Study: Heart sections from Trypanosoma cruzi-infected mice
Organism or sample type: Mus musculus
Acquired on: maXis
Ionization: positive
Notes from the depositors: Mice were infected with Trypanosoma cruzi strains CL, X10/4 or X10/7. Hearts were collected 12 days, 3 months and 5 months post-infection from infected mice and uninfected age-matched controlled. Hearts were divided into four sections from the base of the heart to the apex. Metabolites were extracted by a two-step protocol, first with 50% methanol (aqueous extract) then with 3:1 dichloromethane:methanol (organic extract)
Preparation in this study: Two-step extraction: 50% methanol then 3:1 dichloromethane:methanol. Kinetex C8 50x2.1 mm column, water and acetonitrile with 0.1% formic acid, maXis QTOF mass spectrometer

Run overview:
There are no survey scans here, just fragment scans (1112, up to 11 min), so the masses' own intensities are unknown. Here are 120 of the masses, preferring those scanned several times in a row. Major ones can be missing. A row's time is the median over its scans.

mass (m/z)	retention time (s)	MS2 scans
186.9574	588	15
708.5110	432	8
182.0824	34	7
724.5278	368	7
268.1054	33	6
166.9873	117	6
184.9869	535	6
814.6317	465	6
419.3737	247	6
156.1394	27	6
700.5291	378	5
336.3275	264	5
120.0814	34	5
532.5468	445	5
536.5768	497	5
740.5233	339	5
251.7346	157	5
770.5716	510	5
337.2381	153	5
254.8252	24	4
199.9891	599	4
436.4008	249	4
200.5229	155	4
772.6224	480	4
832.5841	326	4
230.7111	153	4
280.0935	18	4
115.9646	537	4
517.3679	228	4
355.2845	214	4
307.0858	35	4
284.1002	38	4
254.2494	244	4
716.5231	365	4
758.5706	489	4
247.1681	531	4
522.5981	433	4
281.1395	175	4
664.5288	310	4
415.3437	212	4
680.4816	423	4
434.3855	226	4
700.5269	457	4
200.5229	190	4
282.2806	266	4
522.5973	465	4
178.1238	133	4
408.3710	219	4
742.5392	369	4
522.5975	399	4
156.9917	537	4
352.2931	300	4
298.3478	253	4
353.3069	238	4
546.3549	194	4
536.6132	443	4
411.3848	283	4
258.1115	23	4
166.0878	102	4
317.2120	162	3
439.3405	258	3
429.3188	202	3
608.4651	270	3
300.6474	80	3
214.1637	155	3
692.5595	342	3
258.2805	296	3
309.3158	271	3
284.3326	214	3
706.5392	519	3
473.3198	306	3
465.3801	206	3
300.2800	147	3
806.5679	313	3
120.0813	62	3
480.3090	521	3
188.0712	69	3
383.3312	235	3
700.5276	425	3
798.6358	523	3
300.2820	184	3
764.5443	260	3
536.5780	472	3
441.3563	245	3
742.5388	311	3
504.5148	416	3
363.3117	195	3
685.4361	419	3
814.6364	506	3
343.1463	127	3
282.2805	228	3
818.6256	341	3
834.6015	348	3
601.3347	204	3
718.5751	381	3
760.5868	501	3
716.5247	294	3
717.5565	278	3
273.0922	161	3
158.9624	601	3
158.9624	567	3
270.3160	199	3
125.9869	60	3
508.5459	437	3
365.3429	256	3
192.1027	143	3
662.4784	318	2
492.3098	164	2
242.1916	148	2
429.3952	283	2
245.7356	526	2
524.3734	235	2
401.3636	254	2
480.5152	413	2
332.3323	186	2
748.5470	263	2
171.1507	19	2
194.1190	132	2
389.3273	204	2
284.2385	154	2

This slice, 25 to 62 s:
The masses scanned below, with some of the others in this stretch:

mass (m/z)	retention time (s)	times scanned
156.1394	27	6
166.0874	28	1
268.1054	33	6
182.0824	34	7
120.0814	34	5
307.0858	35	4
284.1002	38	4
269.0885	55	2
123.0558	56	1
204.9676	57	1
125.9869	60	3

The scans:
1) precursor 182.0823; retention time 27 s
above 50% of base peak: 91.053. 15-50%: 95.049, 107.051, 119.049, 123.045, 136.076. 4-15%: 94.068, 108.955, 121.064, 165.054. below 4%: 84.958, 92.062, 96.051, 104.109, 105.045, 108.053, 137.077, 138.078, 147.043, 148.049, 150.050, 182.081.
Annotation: Putatively Tyrosine (C9H11NO3, [M+H]+): C(=O)(O)C(N)Cc1ccc(O)cc1. Class: Carboxylic acids and derivatives.
Peaks:
  m/z 91.053 C7H7+ benzyl/tropylium
  m/z 95.049 C6H7O+ (piece *c1ccc(O)cc1)
  m/z 119.049 C8H7O+ (CH5NO2 lost)
  m/z 121.064 C8H9O+ (CH3NO2 lost)
  m/z 123.045 C7H7O2+ (C2H5NO lost)
  m/z 136.076 C8H10NO+ tyrosine immonium
  m/z 147.043 C9H7O2+ (H2O + NH3 lost)
  m/z 165.054 C9H9O3+ (NH3 lost)
  m/z 182.081 C9H12NO3+ (precursor)

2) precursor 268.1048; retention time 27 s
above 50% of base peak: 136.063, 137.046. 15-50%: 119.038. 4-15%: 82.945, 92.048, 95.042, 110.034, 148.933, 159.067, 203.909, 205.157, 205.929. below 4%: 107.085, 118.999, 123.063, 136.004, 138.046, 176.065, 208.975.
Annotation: [M+H]+ of C10H13N5O4, probably Adenosine, Nc1ncnc2c1ncn2C1OC(CO)C(O)C1O. Confidence 0.80. Likely class: Purine nucleosides.
Peaks:
  m/z 92.048 C6H6N+
  m/z 110.034 C4H4N3O+
  m/z 136.063 C5H6N5+ protonated adenine
  m/z 137.046 C5H5N4O+
Chance of each structure for C10H13N5O4 [M+H]+:
  Adenosine, Nc1ncnc2c1ncn2C1OC(CO)C(O)C1O, p=80%
  none of these, p=20%

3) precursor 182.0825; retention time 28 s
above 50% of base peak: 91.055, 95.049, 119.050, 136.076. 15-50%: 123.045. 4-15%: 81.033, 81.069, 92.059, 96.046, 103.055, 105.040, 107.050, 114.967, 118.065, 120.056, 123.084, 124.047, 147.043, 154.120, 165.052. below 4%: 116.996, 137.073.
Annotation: Tyrosine, C9H11NO3, [M+H]+, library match (level 2). SMILES NC(Cc1ccc(O)cc1)C(=O)O. (Organic acids and derivatives > Carboxylic acids and derivatives).
Peaks:
  m/z 81.069 C6H9+
  m/z 91.055 C7H7+ benzyl/tropylium
  m/z 95.049 C6H7O+ (piece *c1ccc(O)cc1)
  m/z 103.055 C8H7+ (CH5NO3 lost)
  m/z 107.050 C7H7O+ hydroxybenzyl
  m/z 118.065 C8H8N+ (CH2O2 + H2O lost)
  m/z 119.050 C8H7O+ (CH5NO2 lost)
  m/z 123.045 C7H7O2+ (C2H5NO lost)
  m/z 136.076 C8H10NO+ tyrosine immonium
  m/z 147.043 C9H7O2+ (H2O + NH3 lost)

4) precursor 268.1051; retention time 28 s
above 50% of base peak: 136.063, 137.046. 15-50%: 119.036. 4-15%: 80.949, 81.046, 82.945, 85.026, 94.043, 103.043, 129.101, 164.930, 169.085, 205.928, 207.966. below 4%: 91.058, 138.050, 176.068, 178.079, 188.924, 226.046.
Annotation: [M+H]+ of C10H13N5O4, probably Adenosine, Nc1ncnc2c1ncn2C1OC(CO)C(O)C1O. Confidence 0.79. Likely class: Purine nucleosides.
Peaks:
  m/z 81.046 C4H5N2+
  m/z 119.036 C5H3N4+
  m/z 136.063 C5H6N5+ protonated adenine
  m/z 137.046 C5H5N4O+
Chance of each structure for C10H13N5O4 [M+H]+:
  Adenosine, Nc1ncnc2c1ncn2C1OC(CO)C(O)C1O, p=79%
  none of these, p=21%

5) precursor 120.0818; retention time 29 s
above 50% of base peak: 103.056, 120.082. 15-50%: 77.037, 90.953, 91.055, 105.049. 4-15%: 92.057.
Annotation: The ion is C8H10N+. Possibly formed in the source. Confidence 1.00.
Peaks:
  m/z 91.055 C7H7+ (CH3N lost)
  m/z 103.056 C8H7+ (NH3 lost)
  m/z 120.082 C8H10N+ (precursor)

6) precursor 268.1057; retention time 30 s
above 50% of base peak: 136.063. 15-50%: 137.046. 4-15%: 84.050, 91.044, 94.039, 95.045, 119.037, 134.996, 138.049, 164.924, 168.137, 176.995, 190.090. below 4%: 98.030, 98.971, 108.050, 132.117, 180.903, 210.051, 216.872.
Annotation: [M+H]+ of C10H13N5O4, probably Adenosine, Nc1ncnc2c1ncn2C1OC(CO)C(O)C1O. Confidence 0.80. Likely class: Purine nucleosides.
Peaks:
  m/z 94.039 C4H4N3+
  m/z 119.037 C5H3N4+
  m/z 136.063 C5H6N5+ protonated adenine
  m/z 137.046 C5H5N4O+
Chance of each structure for C10H13N5O4 [M+H]+:
  Adenosine, Nc1ncnc2c1ncn2C1OC(CO)C(O)C1O, p=80%
  none of these, p=20%

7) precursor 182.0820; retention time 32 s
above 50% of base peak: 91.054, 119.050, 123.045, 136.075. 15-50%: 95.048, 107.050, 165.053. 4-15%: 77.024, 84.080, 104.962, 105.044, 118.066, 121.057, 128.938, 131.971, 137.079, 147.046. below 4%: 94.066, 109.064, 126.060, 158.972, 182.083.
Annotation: Tyrosine, C9H11NO3, [M+H]+, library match (level 2). SMILES NC(Cc1ccc(O)cc1)C(=O)O. Belongs to Organic acids and derivatives / Carboxylic acids and derivatives.
Peaks:
  m/z 91.054 C7H7+ benzyl/tropylium
  m/z 107.050 C7H7O+ hydroxybenzyl
  m/z 109.064 C7H9O+ (piece *Cc1ccc(O)cc1)
  m/z 118.066 C8H8N+ (CH2O2 + H2O lost)
  m/z 119.050 C8H7O+ (CH5NO2 lost)
  m/z 123.045 C7H7O2+ (C2H5NO lost)
  m/z 136.075 C8H10NO+ tyrosine immonium
  m/z 147.046 C9H7O2+ (H2O + NH3 lost)
  m/z 182.083 C9H12NO3+ (precursor)

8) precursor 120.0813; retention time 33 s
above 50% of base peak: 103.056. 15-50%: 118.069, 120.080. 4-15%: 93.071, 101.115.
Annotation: The ion is C8H10N+. Confidence 1.00.
Peaks:
  m/z 93.071 C7H9+ (HCN lost)
  m/z 103.056 C8H7+ (NH3 lost)
  m/z 120.080 C8H10N+ (precursor)

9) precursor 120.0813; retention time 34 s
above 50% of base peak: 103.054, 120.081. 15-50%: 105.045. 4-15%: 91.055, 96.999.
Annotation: Tentative composition C8H10N+. Confidence 0.90.
Peaks:
  m/z 91.055 C7H7+ (CH3N lost)
  m/z 103.054 C8H7+ (NH3 lost)
  m/z 120.081 C8H10N+ (precursor)

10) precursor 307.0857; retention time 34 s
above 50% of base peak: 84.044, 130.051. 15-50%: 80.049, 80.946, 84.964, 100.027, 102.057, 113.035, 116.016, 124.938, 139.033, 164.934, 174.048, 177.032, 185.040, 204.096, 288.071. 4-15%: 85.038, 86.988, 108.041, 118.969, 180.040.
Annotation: Small ions: 102.057 C4H8NO2+, 85.038 C3H5N2O+. Formula candidates: C13H15N4O3S+, score 0.30. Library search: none.

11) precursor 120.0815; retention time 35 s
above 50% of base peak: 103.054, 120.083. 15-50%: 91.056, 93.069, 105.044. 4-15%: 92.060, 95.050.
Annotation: Precursor loses NH3 to 103.054. Formula candidates: C8H10N+, score 0.90. If C8H10N+: assigned product ions: 103.054 C8H7+, 93.069 C7H9+, 91.056 C7H7+. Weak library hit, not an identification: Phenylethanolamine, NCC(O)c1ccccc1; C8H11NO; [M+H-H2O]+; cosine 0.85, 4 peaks.

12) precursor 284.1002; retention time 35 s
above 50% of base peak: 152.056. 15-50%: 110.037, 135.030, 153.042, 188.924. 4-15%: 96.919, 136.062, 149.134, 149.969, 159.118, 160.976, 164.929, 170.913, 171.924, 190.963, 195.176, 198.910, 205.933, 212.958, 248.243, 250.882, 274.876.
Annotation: [M+H]+ of C10H13N5O5; a weak lead is Guanosine, Nc1nc2c(ncn2C2OC(CO)C(O)C2O)c(=O)[nH]1 or something close to it. Confidence 0.56. Likely class: Purine nucleosides.
Chance of each structure for C10H13N5O5 [M+H]+:
  Guanosine, Nc1nc2c(ncn2C2OC(CO)C(O)C2O)c(=O)[nH]1, p=26%
  7-beta-Ribofuranosylguanine, Nc1nc2ncn(C3OC(CO)C(O)C3O)c2c(=O)[nH]1, p=5%
  none of these, p=69%

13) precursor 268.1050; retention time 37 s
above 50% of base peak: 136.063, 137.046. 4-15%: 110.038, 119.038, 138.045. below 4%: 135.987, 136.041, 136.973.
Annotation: [M+H]+ of C10H13N5O4, probably Adenosine, Nc1ncnc2c1ncn2C1OC(CO)C(O)C1O. Confidence 0.82.
Peaks:
  m/z 136.063 C5H6N5+ protonated adenine
  m/z 137.046 C5H5N4O+
Chance of each structure for C10H13N5O4 [M+H]+:
  Adenosine, Nc1ncnc2c1ncn2C1OC(CO)C(O)C1O, p=82%
  none of these, p=18%

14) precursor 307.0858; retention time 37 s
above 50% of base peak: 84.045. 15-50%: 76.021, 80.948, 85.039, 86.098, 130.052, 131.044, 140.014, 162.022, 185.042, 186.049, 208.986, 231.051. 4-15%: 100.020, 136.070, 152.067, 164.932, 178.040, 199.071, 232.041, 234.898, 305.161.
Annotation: Small ions: 86.098 C5H12N+, 85.039 C3H5N2O+, 84.045 C4H6NO+. Often a marker: 86.098 (leucine or isoleucine immonium), 84.045 (glutamate or glutamine fragment); isomers are possible. No formula scored well. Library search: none.

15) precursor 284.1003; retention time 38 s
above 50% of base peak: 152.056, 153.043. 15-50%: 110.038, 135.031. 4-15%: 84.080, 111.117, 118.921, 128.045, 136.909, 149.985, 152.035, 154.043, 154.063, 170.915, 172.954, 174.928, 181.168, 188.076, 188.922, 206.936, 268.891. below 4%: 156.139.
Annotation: [M+H]+ of C10H13N5O5; a weak lead is Guanosine, Nc1nc2c(ncn2C2OC(CO)C(O)C2O)c(=O)[nH]1 or something close to it. A better scan would help confirm this. Confidence 0.52.
Peaks:
  m/z 84.080 C5H10N+
  m/z 128.045 C4H6N3O2+
  m/z 135.031 C5H3N4O+
  m/z 152.035 C7H6NO3+
Chance of each structure for C10H13N5O5 [M+H]+:
  Guanosine, Nc1nc2c(ncn2C2OC(CO)C(O)C2O)c(=O)[nH]1, p=24%
  7-beta-Ribofuranosylguanine, Nc1nc2ncn(C3OC(CO)C(O)C3O)c2c(=O)[nH]1, p=10%
  Crotonoside, Nc1nc(O)nc2c1ncn2C1OC(CO)C(O)C1O, p=3%
  Nc1nc2c(ncn2COCCOC(=O)CO)c(=O)[nH]1 (in silico), p=3%
  none of these, p=60%

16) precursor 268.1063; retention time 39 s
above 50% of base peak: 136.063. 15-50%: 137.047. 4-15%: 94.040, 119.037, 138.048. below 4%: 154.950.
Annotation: [M+H]+ of C10H13N5O4, probably Adenosine, Nc1ncnc2c1ncn2C1OC(CO)C(O)C1O. Confidence 0.82. Likely class: Purine nucleosides.
Peaks:
  m/z 94.040 C4H4N3+
  m/z 136.063 C5H6N5+ protonated adenine
  m/z 137.047 C5H5N4O+
Chance of each structure for C10H13N5O4 [M+H]+:
  Adenosine, Nc1ncnc2c1ncn2C1OC(CO)C(O)C1O, p=82%
  none of these, p=18%

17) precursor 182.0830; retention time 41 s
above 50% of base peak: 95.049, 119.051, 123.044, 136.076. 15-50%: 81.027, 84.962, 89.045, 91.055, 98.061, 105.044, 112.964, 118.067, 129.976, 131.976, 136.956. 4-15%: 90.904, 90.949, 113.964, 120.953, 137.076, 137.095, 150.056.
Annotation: C9H12NO3+; most likely C9H11NO3 as [M+H]+. No structure assigned. Confidence 0.90.
Peaks:
  m/z 91.055 C7H7+ (C2H5NO3 lost)
  m/z 95.049 C6H7O+ (C3H5NO2 lost)
  m/z 98.061 C5H8NO+ (C4H4O2 lost)
  m/z 119.051 C8H7O+ (CH5NO2 lost)
  m/z 123.044 C7H7O2+ (C2H5NO lost)
  m/z 136.076 C8H10NO+ (CH2O2 lost)
  m/z 150.056 C8H8NO2+ (CH4O lost)
Chance of each structure for C9H11NO3 [M+H]+:
  Tyrosine, NC(Cc1ccc(O)cc1)C(=O)O, p=22%
  o-Tyrosine, NC(Cc1ccccc1O)C(=O)O, p=4%
  3-Hydroxyphenylalanine, NC(Cc1cccc(O)c1)C(=O)O, p=3%
  none of these, p=71%

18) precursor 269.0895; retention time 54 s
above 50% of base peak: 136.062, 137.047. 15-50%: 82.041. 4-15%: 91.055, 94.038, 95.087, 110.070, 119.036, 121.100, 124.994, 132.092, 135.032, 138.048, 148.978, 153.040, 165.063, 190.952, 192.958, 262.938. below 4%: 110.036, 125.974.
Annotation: [M+H]+ of C10H12N4O5, probably Inosine, O=c1nc[nH]c2c1ncn2C1OC(CO)C(O)C1O. Confidence 0.85. Likely class: Purine nucleosides.
Peaks:
  m/z 82.041 C3H4N3+
  m/z 91.055 C7H7+
  m/z 95.087 C7H11+
  m/z 136.062 C4H10NO4+
  m/z 137.047 C5H5N4O+ (piece *n1cnc2c(=O)nc[nH]c21)
  m/z 153.040 C5H5N4O2+
Chance of each structure for C10H12N4O5 [M+H]+:
  Inosine, O=c1nc[nH]c2c1ncn2C1OC(CO)C(O)C1O, p=85%
  none of these, p=15%

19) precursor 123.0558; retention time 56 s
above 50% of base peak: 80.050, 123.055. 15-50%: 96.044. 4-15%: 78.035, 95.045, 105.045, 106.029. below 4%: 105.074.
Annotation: [M+H]+ of C6H6N2O, probably Nicotinamide, NC(=O)c1cccnc1. Confidence 0.89.
Peaks:
  m/z 78.035 C5H4N+ (CH3NO lost)
  m/z 80.050 C5H6N+ (HNCO lost)
  m/z 96.044 C5H6NO+ (HCN lost)
  m/z 105.045 C6H5N2+ (H2O lost)
  m/z 106.029 C6H4NO+ (NH3 lost)
  m/z 123.055 C6H7N2O+ (precursor)
Chance of each structure for C6H6N2O [M+H]+:
  Nicotinamide, NC(=O)c1cccnc1, p=89%
  none of these, p=11%

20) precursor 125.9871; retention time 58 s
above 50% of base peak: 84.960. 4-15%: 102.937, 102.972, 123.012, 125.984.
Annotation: Reads as inorganic or metal-containing ion. A better scan would help confirm this. Confidence 0.78.

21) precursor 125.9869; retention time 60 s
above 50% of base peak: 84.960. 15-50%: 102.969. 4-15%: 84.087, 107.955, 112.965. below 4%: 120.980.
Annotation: Reads as inorganic or metal-containing ion. Confidence 0.80.

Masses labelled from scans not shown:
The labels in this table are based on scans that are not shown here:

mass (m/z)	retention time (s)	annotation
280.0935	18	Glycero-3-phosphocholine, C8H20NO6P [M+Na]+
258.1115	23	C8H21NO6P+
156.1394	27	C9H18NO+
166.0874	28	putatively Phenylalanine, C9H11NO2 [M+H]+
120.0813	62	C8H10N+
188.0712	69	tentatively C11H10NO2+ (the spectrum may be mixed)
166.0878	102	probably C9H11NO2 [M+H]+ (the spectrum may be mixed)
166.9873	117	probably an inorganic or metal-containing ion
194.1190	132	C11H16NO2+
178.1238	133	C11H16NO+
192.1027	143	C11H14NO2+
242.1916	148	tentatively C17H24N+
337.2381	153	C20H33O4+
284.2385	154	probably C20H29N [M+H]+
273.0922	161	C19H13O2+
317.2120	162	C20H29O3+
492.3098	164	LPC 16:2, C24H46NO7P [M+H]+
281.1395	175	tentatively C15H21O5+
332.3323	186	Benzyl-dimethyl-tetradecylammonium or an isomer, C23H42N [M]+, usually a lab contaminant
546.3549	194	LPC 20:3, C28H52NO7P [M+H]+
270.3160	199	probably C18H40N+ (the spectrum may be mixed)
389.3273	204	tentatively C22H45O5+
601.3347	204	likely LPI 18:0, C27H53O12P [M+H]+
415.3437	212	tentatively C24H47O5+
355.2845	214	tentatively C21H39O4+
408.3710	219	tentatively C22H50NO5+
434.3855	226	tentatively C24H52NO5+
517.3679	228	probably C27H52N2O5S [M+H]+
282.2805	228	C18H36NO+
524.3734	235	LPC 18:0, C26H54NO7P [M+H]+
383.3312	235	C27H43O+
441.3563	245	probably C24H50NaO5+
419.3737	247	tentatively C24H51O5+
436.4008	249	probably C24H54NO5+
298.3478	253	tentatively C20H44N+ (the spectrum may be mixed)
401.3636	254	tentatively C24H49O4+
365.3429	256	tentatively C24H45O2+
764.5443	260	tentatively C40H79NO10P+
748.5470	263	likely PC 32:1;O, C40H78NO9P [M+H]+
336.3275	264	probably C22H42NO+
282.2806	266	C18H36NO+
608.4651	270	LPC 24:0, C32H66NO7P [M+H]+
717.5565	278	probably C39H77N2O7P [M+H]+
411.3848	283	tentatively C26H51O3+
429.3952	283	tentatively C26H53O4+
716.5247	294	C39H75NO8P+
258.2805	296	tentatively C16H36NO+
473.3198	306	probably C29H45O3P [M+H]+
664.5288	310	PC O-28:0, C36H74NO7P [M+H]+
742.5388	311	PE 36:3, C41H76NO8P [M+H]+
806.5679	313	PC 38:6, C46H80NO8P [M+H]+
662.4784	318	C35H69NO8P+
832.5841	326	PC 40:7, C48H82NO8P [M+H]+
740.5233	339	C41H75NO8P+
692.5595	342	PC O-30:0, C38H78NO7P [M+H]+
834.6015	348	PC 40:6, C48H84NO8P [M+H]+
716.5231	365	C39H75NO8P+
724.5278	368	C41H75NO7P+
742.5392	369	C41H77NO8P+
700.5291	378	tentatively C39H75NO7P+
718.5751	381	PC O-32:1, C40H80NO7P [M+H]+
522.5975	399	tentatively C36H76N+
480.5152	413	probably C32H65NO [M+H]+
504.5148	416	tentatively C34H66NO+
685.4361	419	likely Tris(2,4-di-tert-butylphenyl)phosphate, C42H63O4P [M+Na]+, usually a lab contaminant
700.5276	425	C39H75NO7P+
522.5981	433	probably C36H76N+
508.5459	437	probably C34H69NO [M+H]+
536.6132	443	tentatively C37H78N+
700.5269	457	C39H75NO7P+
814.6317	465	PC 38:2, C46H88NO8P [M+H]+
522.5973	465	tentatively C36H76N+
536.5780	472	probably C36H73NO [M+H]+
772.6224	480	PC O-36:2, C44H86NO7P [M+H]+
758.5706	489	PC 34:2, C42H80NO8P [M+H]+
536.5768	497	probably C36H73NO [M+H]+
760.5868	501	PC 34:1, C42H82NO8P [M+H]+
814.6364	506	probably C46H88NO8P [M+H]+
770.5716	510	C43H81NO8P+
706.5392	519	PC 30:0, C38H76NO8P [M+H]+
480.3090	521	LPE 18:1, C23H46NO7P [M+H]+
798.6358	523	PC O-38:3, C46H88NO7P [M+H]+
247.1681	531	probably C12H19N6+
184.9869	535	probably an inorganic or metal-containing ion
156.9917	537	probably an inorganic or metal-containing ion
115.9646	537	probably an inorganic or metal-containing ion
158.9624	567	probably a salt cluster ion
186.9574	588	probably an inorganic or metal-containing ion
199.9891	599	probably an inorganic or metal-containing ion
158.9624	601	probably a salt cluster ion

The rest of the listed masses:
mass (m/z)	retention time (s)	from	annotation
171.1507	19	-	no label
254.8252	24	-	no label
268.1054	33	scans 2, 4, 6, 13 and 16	likely Adenosine, C10H13N5O4 [M+H]+
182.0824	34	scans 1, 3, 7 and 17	putatively Tyrosine, C9H11NO3 [M+H]+
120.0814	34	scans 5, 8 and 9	C8H10N+
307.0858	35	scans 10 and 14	no label
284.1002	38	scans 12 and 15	tentatively Guanosine or an isomer, C10H13N5O5 [M+H]+
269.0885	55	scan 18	likely Inosine, C10H12N4O5 [M+H]+
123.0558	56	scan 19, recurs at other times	likely Nicotinamide, C6H6N2O [M+H]+ (perhaps background, or a peak's tail)
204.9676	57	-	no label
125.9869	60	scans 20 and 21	probably an inorganic or metal-containing ion
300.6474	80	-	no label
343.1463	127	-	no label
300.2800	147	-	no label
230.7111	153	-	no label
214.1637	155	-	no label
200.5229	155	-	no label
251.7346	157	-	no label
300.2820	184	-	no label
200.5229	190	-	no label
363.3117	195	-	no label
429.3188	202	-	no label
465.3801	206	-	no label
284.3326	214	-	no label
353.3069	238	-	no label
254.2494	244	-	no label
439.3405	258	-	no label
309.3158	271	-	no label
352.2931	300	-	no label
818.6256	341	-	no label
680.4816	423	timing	probably [M+NH4]+ of the molecule that gives 685.4361 (likely Tris(2,4-di-tert-butylphenyl)phosphate), usually a lab contaminant
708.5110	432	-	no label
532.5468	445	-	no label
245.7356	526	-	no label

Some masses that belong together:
- At 419 s, 2 masses probably come from one molecule, likely Tris(2,4-di-tert-butylphenyl)phosphate (C42H63O4P), usually a lab contaminant: 685.4361 [M+Na]+ and 680.4816 [M+NH4]+.